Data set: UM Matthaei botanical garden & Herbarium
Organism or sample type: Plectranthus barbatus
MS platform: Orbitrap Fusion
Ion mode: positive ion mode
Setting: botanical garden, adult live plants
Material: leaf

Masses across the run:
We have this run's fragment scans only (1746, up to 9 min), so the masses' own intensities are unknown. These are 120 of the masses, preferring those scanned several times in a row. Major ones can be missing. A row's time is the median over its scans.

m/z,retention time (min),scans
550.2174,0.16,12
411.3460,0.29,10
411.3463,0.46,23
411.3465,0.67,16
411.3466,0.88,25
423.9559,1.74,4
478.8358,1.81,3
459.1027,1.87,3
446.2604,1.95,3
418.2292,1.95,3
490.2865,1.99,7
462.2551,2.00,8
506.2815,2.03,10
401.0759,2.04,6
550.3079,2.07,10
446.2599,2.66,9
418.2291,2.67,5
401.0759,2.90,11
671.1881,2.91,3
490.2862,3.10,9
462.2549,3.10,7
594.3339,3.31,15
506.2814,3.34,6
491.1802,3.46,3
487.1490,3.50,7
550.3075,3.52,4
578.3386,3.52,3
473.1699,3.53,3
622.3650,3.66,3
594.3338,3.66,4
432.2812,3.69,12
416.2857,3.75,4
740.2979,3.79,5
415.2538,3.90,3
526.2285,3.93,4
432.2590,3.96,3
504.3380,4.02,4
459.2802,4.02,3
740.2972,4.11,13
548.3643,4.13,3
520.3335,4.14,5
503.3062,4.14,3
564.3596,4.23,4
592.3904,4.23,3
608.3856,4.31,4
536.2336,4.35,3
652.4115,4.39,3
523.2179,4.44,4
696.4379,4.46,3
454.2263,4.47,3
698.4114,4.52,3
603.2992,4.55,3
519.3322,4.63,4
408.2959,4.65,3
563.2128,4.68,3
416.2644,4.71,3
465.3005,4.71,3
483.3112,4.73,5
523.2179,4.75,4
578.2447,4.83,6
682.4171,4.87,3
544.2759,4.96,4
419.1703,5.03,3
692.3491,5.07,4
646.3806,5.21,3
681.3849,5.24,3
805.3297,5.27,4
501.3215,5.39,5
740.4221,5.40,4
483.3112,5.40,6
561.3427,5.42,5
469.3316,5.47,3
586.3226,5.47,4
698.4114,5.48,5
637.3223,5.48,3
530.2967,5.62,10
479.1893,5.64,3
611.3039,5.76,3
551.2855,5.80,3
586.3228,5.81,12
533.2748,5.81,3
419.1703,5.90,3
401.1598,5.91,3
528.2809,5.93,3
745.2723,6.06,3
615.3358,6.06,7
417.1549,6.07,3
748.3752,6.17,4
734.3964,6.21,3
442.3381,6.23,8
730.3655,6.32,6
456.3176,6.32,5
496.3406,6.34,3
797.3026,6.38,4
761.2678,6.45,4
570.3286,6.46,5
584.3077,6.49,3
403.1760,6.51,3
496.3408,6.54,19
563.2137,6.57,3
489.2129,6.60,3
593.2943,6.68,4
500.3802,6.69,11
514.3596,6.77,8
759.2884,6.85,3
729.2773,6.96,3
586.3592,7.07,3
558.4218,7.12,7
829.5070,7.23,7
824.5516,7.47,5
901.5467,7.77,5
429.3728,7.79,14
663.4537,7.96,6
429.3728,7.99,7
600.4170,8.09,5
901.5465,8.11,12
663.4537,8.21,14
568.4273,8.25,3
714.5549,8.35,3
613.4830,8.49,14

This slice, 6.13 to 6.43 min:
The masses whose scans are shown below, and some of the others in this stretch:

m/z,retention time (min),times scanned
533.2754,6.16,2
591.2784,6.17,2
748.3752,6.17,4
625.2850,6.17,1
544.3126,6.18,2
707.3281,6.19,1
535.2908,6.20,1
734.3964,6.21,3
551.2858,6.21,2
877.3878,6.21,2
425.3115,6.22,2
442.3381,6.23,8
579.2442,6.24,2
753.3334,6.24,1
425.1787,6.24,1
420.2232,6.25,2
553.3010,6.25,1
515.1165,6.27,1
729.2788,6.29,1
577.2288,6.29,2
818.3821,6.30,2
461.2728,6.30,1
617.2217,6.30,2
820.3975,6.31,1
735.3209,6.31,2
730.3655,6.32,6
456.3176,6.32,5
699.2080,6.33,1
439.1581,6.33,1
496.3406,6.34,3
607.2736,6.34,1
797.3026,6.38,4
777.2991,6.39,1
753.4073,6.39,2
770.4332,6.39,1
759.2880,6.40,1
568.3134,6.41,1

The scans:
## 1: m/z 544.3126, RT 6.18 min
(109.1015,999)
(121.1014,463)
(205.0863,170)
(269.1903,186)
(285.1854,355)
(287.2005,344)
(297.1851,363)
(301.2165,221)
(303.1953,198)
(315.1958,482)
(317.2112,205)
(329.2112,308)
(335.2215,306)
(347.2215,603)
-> Likely formula C27H42O10 ([M+NH4]+, ion C27H46NO10+).
Peak assignments: 109.1015 C8H13+; 121.1014 C9H13+; 205.0863 C12H13O3+; 269.1903 C19H25O+; 285.1854 C19H25O2+; 287.2005 C19H27O2+; 297.1851 C20H25O2+; 301.2165 C20H29O2+; 303.1953 C19H27O3+; 317.2112 C20H29O3+; 335.2215 C20H31O4+; 347.2215 C21H31O4+

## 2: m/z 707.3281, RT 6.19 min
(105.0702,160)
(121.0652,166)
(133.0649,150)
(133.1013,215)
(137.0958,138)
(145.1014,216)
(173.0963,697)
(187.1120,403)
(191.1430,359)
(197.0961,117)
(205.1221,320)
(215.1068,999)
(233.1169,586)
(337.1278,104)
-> Candidate ion formulas, none certain: C36H51O14+, score 0.77. Top candidate: [M+H]+ of C36H50O14. If C36H51O14+: peaks explained: 337.1278 C17H21O7+, 233.1169 C14H17O3+, 215.1068 C14H15O2+, 205.1221 C13H17O2+, 197.0961 C14H13O+, 191.1430 C13H19O+, 187.1120 C13H15O+, 173.0963 C12H13O+, 145.1014 C11H13+, 137.0958 C9H13O+, 133.1013 C10H13+, 133.0649 C9H9O+, 121.0652 C8H9O+, 105.0702 C8H9+. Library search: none.

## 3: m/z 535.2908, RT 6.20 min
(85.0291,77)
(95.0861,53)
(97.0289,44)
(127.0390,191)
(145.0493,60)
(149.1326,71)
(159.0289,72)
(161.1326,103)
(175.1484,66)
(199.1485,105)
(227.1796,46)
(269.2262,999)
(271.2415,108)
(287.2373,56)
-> Ion formula C29H43O9+; adduct and structure open.
Peak assignments: 85.0291 C4H5O2+; 95.0861 C7H11+; 97.0289 C5H5O2+; 127.0390 C6H7O3+; 145.0493 C6H9O4+; 149.1326 C11H17+; 159.0289 C6H7O5+; 161.1326 C12H17+; 175.1484 C13H19+; 199.1485 C15H19+; 227.1796 C17H23+; 269.2262 C20H29+; 271.2415 C20H31+; 287.2373 C20H31O+

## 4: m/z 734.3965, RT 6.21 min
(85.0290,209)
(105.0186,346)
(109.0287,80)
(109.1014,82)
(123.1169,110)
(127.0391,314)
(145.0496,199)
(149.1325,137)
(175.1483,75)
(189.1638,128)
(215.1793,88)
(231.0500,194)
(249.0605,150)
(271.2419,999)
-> Likely formula C35H56O15 ([M+NH4]+, ion C35H60NO15+). Likely class: Prenol lipids.
Peak assignments: 85.0290 C4H5O2+; 105.0186 C3H5O4+; 109.0287 C6H5O2+; 109.1014 C8H13+; 123.1169 C9H15+; 127.0391 C6H7O3+; 145.0496 C6H9O4+; 149.1325 C11H17+; 175.1483 C13H19+; 189.1638 C14H21+; 215.1793 C16H23+; 231.0500 C9H11O7+; 249.0605 C9H13O8+; 271.2419 C20H31+

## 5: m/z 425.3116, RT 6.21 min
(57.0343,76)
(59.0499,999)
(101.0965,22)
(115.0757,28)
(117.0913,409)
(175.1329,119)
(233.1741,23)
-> [M+H]+, C21H44O8, CC(O)COC(C)COC(C)COC(C)COC(C)COC(C)COC(C)CO, PPG (7) [level 2]. Belongs to Organooxygen compounds.
Peak assignments: 57.0343 C3H5O+; 59.0499 C3H7O+; 115.0757 C6H11O2+; 117.0913 C6H13O2+; 175.1329 C9H19O3+; 233.1741 C12H25O4+

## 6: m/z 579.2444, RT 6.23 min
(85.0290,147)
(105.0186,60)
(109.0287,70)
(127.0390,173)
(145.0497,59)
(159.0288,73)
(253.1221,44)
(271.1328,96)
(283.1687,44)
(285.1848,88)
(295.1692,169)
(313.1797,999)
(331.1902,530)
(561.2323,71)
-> Ion formula C29H39O12+; adduct and structure open. Likely class: Prenol lipids.
Peak assignments: 85.0290 C4H5O2+; 105.0186 C3H5O4+; 109.0287 C6H5O2+; 127.0390 C6H7O3+; 145.0497 C6H9O4+; 159.0288 C6H7O5+; 253.1221 C17H17O2+; 271.1328 C17H19O3+; 283.1687 C19H23O2+; 285.1848 C19H25O2+; 295.1692 C20H23O2+; 313.1797 C20H25O3+; 331.1902 C20H27O4+; 561.2323 C29H37O11+

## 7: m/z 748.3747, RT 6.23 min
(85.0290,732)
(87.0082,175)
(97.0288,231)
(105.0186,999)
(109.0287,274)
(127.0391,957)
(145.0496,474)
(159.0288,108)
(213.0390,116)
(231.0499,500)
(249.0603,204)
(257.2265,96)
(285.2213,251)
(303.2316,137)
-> Likely formula C35H54O16 ([M+NH4]+, ion C35H58NO16+).
Peak assignments: 85.0290 C4H5O2+; 87.0082 C3H3O3+; 97.0288 C5H5O2+; 105.0186 C3H5O4+; 109.0287 C6H5O2+; 127.0391 C6H7O3+; 145.0496 C6H9O4+; 159.0288 C6H7O5+; 213.0390 C9H9O6+; 231.0499 C9H11O7+; 249.0603 C9H13O8+; 257.2265 C19H29+; 285.2213 C20H29O+; 303.2316 C20H31O2+

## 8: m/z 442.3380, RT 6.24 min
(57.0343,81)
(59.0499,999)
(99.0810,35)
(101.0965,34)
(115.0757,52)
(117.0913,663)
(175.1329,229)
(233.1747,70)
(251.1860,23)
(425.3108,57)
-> Appears at about the same time as scan 5, and the two masses fit one molecule, C21H44O8, as [M+H]+ there and [M+NH4]+ here. Likely PPG (7), CC(O)COC(C)COC(C)COC(C)COC(C)COC(C)COC(C)CO (C21H44O8, [M+NH4]+). Likely class: Organooxygen compounds.
Peak assignments: 57.0343 C3H5O+; 59.0499 C3H7O+; 115.0757 C6H11O2+; 117.0913 C6H13O2+; 175.1329 C9H19O3+; 233.1747 C12H25O4+; 425.3108 C21H45O8+
Candidates for C21H44O8 [M+NH4]+, with the chance of each: PPG (7), CC(O)COC(C)COC(C)COC(C)COC(C)COC(C)COC(C)CO, p=0.86; CC(O)COCC(C)OCC(C)OCC(C)OCC(C)OCC(C)OCC(C)O, p=0.03; something else, p=0.11

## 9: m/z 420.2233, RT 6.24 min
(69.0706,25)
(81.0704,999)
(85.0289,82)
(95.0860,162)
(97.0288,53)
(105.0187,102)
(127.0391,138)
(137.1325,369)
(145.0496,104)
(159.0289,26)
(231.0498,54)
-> Likely formula C19H30O9 ([M+NH4]+, ion C19H34NO9+).
Peak assignments: 81.0704 C6H9+; 85.0289 C4H5O2+; 95.0860 C7H11+; 97.0288 C5H5O2+; 105.0187 C3H5O4+; 127.0391 C6H7O3+; 137.1325 C10H17+; 145.0496 C6H9O4+; 231.0498 C9H11O7+
Candidates for C19H30O9 [M+NH4]+, with the chance of each: C=CC(C)(CCC=C(C)C)OC1OC(COC(=O)CC(=O)O)C(O)C(O)C1O, p=0.44; CC(C)=CCCC(C)=CCOC1OC(COC(=O)CC(=O)O)C(O)C(O)C1O, p=0.33; something else, p=0.23

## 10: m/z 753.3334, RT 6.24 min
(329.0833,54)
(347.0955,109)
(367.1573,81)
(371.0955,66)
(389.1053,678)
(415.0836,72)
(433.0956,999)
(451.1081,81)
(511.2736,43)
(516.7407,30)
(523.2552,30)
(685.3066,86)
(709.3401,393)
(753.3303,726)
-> Appears at about the same time as scan 7, and together they fit one molecule, C35H54O16, as [M+NH4]+ there and [M+Na]+ here. So this ion is probably C35H54NaO16+.
Peak assignments: 347.0955 C12H20NaO10+; 367.1573 C13H28NaO10+; 371.0955 C14H20NaO10+; 389.1053 C14H22NaO11+; 415.0836 C15H20NaO12+; 433.0956 C15H22NaO13+; 709.3401 C34H54NaO14+; 753.3303 C35H54NaO16+ (precursor)

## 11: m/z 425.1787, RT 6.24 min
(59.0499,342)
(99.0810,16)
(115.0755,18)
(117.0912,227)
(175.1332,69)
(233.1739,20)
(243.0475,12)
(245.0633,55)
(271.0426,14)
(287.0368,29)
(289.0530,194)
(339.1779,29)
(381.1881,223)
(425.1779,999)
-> Appears at about the same time as scan 9, and the two masses fit one molecule, C19H30O9, as [M+NH4]+ there and [M+Na]+ here. So this ion is probably C19H30NaO9+.
Peak assignments: 59.0499 C3H7O+; 99.0810 C6H11O+; 115.0755 C6H11O2+; 117.0912 C6H13O2+; 175.1332 C9H19O3+; 245.0633 C8H14NaO7+; 271.0426 C9H12NaO8+; 287.0368 C9H12NaO9+; 289.0530 C9H14NaO9+; 339.1779 C16H28NaO6+; 381.1881 C18H30NaO7+; 425.1779 C19H30NaO9+ (precursor)
Candidates for C19H30O9 [M+Na]+, with the chance of each: C=CC(C)(CCC=C(C)C)OC1OC(COC(=O)CC(=O)O)C(O)C(O)C1O, p=0.41; CC(C)=CCCC(C)=CCOC1OC(COC(=O)CC(=O)O)C(O)C(O)C1O, p=0.19; something else, p=0.40

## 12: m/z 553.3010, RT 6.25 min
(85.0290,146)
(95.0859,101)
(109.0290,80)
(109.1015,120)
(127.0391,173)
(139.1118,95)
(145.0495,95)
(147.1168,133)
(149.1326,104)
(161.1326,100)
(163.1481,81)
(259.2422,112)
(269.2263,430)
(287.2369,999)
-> Likely formula C29H44O10 ([M+H]+, ion C29H45O10+). Likely class: Prenol lipids.
Peak assignments: 85.0290 C4H5O2+; 95.0859 C7H11+; 109.0290 C6H5O2+; 109.1015 C8H13+; 127.0391 C6H7O3+; 139.1118 C9H15O+; 145.0495 C6H9O4+; 147.1168 C11H15+; 149.1326 C11H17+; 161.1326 C12H17+; 163.1481 C12H19+; 259.2422 C19H31+; 269.2263 C20H29+; 287.2369 C20H31O+

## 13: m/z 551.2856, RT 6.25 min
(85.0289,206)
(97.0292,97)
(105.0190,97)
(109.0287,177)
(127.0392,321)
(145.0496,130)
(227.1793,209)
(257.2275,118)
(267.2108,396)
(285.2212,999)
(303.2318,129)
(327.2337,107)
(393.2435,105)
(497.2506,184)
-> Ion formula C29H43O10+; adduct and structure open.
Peak assignments: 85.0289 C4H5O2+; 97.0292 C5H5O2+; 105.0190 C3H5O4+; 109.0287 C6H5O2+; 127.0392 C6H7O3+; 145.0496 C6H9O4+; 227.1793 C17H23+; 257.2275 C19H29+; 267.2108 C20H27+; 285.2212 C20H29O+; 303.2318 C20H31O2+; 393.2435 C26H33O3+

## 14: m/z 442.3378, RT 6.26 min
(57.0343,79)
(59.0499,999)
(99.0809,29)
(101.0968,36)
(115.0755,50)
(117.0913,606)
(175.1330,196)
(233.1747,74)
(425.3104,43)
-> Appears at about the same time as scan 5, and the two masses fit one molecule, C21H44O8, as [M+H]+ there and [M+NH4]+ here. Likely PPG (7), CC(O)COC(C)COC(C)COC(C)COC(C)COC(C)COC(C)CO (C21H44O8, [M+NH4]+). Likely class: Organooxygen compounds.
Peak assignments: 57.0343 C3H5O+; 59.0499 C3H7O+; 115.0755 C6H11O2+; 117.0913 C6H13O2+; 175.1330 C9H19O3+; 233.1747 C12H25O4+; 425.3104 C21H45O8+
Candidates for C21H44O8 [M+NH4]+, with the chance of each: PPG (7), CC(O)COC(C)COC(C)COC(C)COC(C)COC(C)COC(C)CO, p=0.86; CC(O)COCC(C)OCC(C)OCC(C)OCC(C)OCC(C)OCC(C)O, p=0.03; something else, p=0.11

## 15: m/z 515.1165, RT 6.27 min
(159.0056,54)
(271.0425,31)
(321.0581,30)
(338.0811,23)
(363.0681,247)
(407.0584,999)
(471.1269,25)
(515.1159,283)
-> Likely formula C23H24O12 ([M+Na]+, ion C23H24NaO12+).
Peak assignments: 159.0056 C7H4NaO3+; 363.0681 C15H16NaO9+; 407.0584 C16H16NaO11+; 515.1159 C23H24NaO12+ (precursor)

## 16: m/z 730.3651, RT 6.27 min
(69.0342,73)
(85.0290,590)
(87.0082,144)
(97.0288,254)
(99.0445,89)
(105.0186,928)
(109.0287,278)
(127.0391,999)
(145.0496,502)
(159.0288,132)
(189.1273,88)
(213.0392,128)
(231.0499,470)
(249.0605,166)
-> Likely formula C35H52O15 ([M+NH4]+, ion C35H56NO15+). Likely class: Prenol lipids.
Peak assignments: 69.0342 C4H5O+; 85.0290 C4H5O2+; 87.0082 C3H3O3+; 97.0288 C5H5O2+; 99.0445 C5H7O2+; 105.0186 C3H5O4+; 109.0287 C6H5O2+; 127.0391 C6H7O3+; 145.0496 C6H9O4+; 159.0288 C6H7O5+; 189.1273 C13H17O+; 213.0392 C9H9O6+; 231.0499 C9H11O7+; 249.0605 C9H13O8+

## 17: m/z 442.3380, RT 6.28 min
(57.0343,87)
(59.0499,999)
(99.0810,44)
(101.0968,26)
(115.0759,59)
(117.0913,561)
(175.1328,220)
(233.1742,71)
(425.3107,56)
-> Appears at about the same time as scan 5, and the two masses fit one molecule, C21H44O8, as [M+H]+ there and [M+NH4]+ here. Likely PPG (7), CC(O)COC(C)COC(C)COC(C)COC(C)COC(C)COC(C)CO (C21H44O8, [M+NH4]+). Likely class: Organooxygen compounds.
Peak assignments: 57.0343 C3H5O+; 59.0499 C3H7O+; 99.0810 C6H11O+; 115.0759 C6H11O2+; 117.0913 C6H13O2+; 175.1328 C9H19O3+; 233.1742 C12H25O4+; 425.3107 C21H45O8+
Candidates for C21H44O8 [M+NH4]+, with the chance of each: PPG (7), CC(O)COC(C)COC(C)COC(C)COC(C)COC(C)COC(C)CO, p=0.86; CC(O)COCC(C)OCC(C)OCC(C)OCC(C)OCC(C)OCC(C)O, p=0.03; something else, p=0.11

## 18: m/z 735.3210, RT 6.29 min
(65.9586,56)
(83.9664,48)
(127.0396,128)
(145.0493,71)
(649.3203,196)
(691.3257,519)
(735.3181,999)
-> Appears at about the same time as scan 16, and together they fit one molecule, C35H52O15, as [M+NH4]+ there and [M+Na]+ here. That would make the ion C35H52NaO15+.

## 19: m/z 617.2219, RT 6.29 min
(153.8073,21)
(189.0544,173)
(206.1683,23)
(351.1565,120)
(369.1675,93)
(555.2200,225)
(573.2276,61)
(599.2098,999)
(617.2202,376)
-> Ion formula probably C29H38NaO13+.
Peak assignments: 189.0544 C11H9O3+; 351.1565 C20H24NaO4+; 369.1675 C20H26NaO5+; 555.2200 C28H36NaO10+; 599.2098 C29H36NaO12+; 617.2202 C29H38NaO13+ (precursor)

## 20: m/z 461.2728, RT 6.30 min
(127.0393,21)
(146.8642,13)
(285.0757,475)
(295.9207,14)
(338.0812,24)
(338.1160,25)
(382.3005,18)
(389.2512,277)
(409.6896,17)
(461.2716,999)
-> Ion formula C21H42NaO9+; adduct and structure open. Another ion of the same compound would help confirm this.

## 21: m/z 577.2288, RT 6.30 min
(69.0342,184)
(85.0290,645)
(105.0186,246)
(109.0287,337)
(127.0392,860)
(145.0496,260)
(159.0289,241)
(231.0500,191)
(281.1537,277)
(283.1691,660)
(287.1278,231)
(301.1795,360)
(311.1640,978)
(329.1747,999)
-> Ion formula probably C29H37O12+.
Peak assignments: 69.0342 C4H5O+; 85.0290 C4H5O2+; 105.0186 C3H5O4+; 109.0287 C6H5O2+; 127.0392 C6H7O3+; 145.0496 C6H9O4+; 159.0289 C6H7O5+; 231.0500 C9H11O7+; 281.1537 C19H21O2+; 283.1691 C19H23O2+; 287.1278 C17H19O4+; 301.1795 C19H25O3+; 311.1640 C20H23O3+; 329.1747 C20H25O4+

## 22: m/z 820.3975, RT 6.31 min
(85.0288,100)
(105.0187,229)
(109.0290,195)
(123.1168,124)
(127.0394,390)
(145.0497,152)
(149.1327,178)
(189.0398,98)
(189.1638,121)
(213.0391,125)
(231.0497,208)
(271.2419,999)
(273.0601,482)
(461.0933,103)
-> Likely formula C38H58O18 ([M+NH4]+, ion C38H62NO18+). Likely class: Prenol lipids.
Peak assignments: 85.0288 C4H5O2+; 105.0187 C3H5O4+; 109.0290 C6H5O2+; 123.1168 C9H15+; 127.0394 C6H7O3+; 145.0497 C6H9O4+; 149.1327 C11H17+; 189.0398 C7H9O6+; 189.1638 C14H21+; 213.0391 C9H9O6+; 231.0497 C9H11O7+; 271.2419 C20H31+; 273.0601 C11H13O8+; 461.0933 C18H21O14+

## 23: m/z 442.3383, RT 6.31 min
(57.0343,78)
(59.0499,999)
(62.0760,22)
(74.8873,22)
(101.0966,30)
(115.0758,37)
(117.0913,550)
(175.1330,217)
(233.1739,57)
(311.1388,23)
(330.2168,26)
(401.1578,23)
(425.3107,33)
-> Appears at about the same time as scan 5, and together they fit one molecule, C21H44O8, as [M+H]+ there and [M+NH4]+ here. Likely PPG (7), CC(O)COC(C)COC(C)COC(C)COC(C)COC(C)COC(C)CO (C21H44O8, [M+NH4]+). Likely class: Organooxygen compounds.
Peak assignments: 57.0343 C3H5O+; 59.0499 C3H7O+; 117.0913 C6H13O2+; 175.1330 C9H19O3+
Candidates for C21H44O8 [M+NH4]+, with the chance of each: PPG (7), CC(O)COC(C)COC(C)COC(C)COC(C)COC(C)COC(C)CO, p=0.86; CC(O)COCC(C)OCC(C)OCC(C)OCC(C)OCC(C)OCC(C)O, p=0.03; something else, p=0.11

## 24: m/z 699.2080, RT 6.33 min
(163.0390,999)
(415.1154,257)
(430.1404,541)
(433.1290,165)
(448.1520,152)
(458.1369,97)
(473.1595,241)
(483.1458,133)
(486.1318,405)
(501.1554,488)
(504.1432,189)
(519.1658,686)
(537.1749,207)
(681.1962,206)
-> Precursor loses H2O to 681.1962. Candidate ion formulas, none certain: C38H35O13+, score 0.86. Top candidate: [M+H]+ of C38H34O13. If C38H35O13+: peaks explained: 681.1962 C38H33O12+, 537.1749 C29H29O10+, 519.1658 C29H27O9+, 501.1554 C29H25O8+, 483.1458 C29H23O7+, 473.1595 C28H25O7+, 433.1290 C25H21O7+, 163.0390 C9H7O3+. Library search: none.

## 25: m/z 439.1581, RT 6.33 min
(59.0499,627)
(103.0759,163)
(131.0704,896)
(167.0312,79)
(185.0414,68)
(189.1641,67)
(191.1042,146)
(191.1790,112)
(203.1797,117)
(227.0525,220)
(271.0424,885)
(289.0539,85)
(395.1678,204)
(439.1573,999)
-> Likely formula C19H28O10 ([M+Na]+, ion C19H28NaO10+).
Peak assignments: 59.0499 C3H7O+; 103.0759 C5H11O2+; 131.0704 C6H11O3+; 167.0312 C6H8NaO4+; 185.0414 C6H10NaO5+; 189.1641 C14H21+; 191.1042 C10H16NaO2+; 191.1790 C14H23+; 203.1797 C15H23+; 227.0525 C8H12NaO6+; 271.0424 C9H12NaO8+; 289.0539 C9H14NaO9+; 395.1678 C18H28NaO8+; 439.1573 C19H28NaO10+ (precursor)

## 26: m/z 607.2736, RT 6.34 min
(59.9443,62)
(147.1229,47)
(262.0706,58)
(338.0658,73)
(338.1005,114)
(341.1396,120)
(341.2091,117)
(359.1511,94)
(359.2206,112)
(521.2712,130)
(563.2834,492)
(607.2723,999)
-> Ion formula C29H44NaO12+; adduct and structure open.
Peak assignments: 338.1005 C16H18O8+•; 341.2091 C20H30NaO3+; 359.2206 C20H32NaO4+; 521.2712 C26H42NaO9+; 563.2834 C28H44NaO10+; 607.2723 C29H44NaO12+ (precursor)

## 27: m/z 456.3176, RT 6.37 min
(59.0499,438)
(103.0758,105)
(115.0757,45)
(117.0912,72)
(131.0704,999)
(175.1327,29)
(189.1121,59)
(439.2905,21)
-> Likely formula C21H42O9 ([M+NH4]+, ion C21H46NO9+). Likely class: Organooxygen compounds.
Peak assignments: 59.0499 C3H7O+; 103.0758 C5H11O2+; 115.0757 C6H11O2+; 117.0912 C6H13O2+; 131.0704 C6H11O3+; 189.1121 C9H17O4+
Candidates for C21H42O9 [M+NH4]+, with the chance of each: CC(O)COC(C)COC(C)COC(C)COC(C)COC(C)COC(C)C(=O)O (in silico), p=0.15; CC(O)COC(C)COC(C)COC(C)COC(C)COC(C)COCCC(=O)O, p=0.05; something else, p=0.80

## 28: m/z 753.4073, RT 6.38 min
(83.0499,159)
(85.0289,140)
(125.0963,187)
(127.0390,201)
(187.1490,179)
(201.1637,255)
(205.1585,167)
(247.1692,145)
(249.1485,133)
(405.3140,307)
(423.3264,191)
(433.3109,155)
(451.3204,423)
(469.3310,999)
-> Likely formula C39H60O14 ([M+H]+, ion C39H61O14+).
Peak assignments: 83.0499 C5H7O+; 85.0289 C4H5O2+; 125.0963 C8H13O+; 127.0390 C6H7O3+; 187.1490 C14H19+; 201.1637 C15H21+; 205.1585 C14H21O+; 247.1692 C16H23O2+; 249.1485 C15H21O3+; 423.3264 C29H43O2+; 433.3109 C30H41O2+; 451.3204 C30H43O3+; 469.3310 C30H45O4+

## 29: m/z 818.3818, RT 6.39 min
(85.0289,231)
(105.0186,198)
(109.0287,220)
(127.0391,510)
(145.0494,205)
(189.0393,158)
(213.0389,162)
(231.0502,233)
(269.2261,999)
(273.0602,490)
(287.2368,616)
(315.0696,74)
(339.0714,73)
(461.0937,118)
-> Likely formula C38H56O18 ([M+NH4]+, ion C38H60NO18+).
Peak assignments: 85.0289 C4H5O2+; 105.0186 C3H5O4+; 109.0287 C6H5O2+; 127.0391 C6H7O3+; 145.0494 C6H9O4+; 189.0393 C7H9O6+; 213.0389 C9H9O6+; 231.0502 C9H11O7+; 269.2261 C20H29+; 273.0602 C11H13O8+; 287.2368 C20H31O+; 339.0714 C15H15O9+; 461.0937 C18H21O14+

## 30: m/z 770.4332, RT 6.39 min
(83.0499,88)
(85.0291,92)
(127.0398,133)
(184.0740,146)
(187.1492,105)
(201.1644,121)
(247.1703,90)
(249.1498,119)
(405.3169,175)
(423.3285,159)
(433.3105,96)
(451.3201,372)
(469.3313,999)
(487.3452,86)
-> Elutes with scan 28, and together they fit one molecule, C39H60O14, as [M+H]+ there and [M+NH4]+ here. So this ion is probably C39H64NO14+.
Peak assignments: 83.0499 C5H7O+; 85.0291 C4H5O2+; 127.0398 C6H7O3+; 187.1492 C14H19+; 201.1644 C15H21+; 247.1703 C16H23O2+; 405.3169 C29H41O+; 451.3201 C30H43O3+; 469.3313 C30H45O4+

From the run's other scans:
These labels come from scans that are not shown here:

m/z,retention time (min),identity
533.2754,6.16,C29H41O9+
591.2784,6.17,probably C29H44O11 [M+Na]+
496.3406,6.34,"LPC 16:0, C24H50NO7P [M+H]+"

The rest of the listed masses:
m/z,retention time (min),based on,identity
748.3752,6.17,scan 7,probably C35H54O16 [M+NH4]+
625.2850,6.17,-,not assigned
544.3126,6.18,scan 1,probably C27H42O10 [M+NH4]+
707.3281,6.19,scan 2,not assigned
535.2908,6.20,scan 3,C29H43O9+
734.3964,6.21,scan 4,probably C35H56O15 [M+NH4]+
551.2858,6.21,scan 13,C29H43O10+
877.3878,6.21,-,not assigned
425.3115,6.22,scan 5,"putatively PPG (7), C21H44O8 [M+H]+, usually a lab contaminant"
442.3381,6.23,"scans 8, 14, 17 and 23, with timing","probably [M+NH4]+ of the molecule that gives 425.3115 (putatively PPG (7)), usually a lab contaminant"
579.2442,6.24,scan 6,C29H39O12+
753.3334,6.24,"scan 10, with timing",probably [M+Na]+ of the molecule that gives 748.3752 (C35H54O16)
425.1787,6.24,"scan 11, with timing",probably [M+Na]+ of the molecule that gives 420.2232 (C19H30O9)
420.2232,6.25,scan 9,probably C19H30O9 [M+NH4]+
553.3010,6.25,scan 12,probably C29H44O10 [M+H]+
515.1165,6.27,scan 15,probably C23H24O12 [M+Na]+
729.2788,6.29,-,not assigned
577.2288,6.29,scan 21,tentatively C29H37O12+
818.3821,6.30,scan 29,probably C38H56O18 [M+NH4]+
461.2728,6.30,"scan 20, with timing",probably [M+Na]+ of the molecule that gives 456.3176 (C21H42O9)
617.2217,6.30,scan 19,tentatively C29H38NaO13+
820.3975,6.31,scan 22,probably C38H58O18 [M+NH4]+
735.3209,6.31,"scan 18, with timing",probably [M+Na]+ of the molecule that gives 730.3655 (C35H52O15)
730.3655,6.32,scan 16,probably C35H52O15 [M+NH4]+
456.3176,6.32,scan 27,probably C21H42O9 [M+NH4]+
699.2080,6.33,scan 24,not assigned
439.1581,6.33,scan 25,probably C19H28O10 [M+Na]+
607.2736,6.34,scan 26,C29H44NaO12+
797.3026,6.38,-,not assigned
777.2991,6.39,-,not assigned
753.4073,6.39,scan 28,probably C39H60O14 [M+H]+
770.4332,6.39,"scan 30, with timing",probably [M+NH4]+ of the molecule that gives 753.4073 (C39H60O14)
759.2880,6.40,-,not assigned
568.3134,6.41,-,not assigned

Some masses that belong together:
- At 6.17 min, 2 masses probably come from one molecule, C35H54O16: 748.3752 [M+NH4]+ and 753.3334 [M+Na]+.
- At 6.22 min, 2 masses probably come from one molecule, putatively PPG (7) (C21H44O8), usually a lab contaminant: 425.3115 [M+H]+ and 442.3381 [M+NH4]+.
- At 6.25 min, 2 masses probably come from one molecule, C19H30O9: 420.2232 [M+NH4]+ and 425.1787 [M+Na]+.
- At 6.32 min, 2 masses probably come from one molecule, C35H52O15: 730.3655 [M+NH4]+ and 735.3209 [M+Na]+.
- At 6.32 min, 2 masses probably come from one molecule, C21H42O9: 456.3176 [M+NH4]+ and 461.2728 [M+Na]+.
- At 6.39 min, 2 masses probably come from one molecule, C39H60O14: 753.4073 [M+H]+ and 770.4332 [M+NH4]+.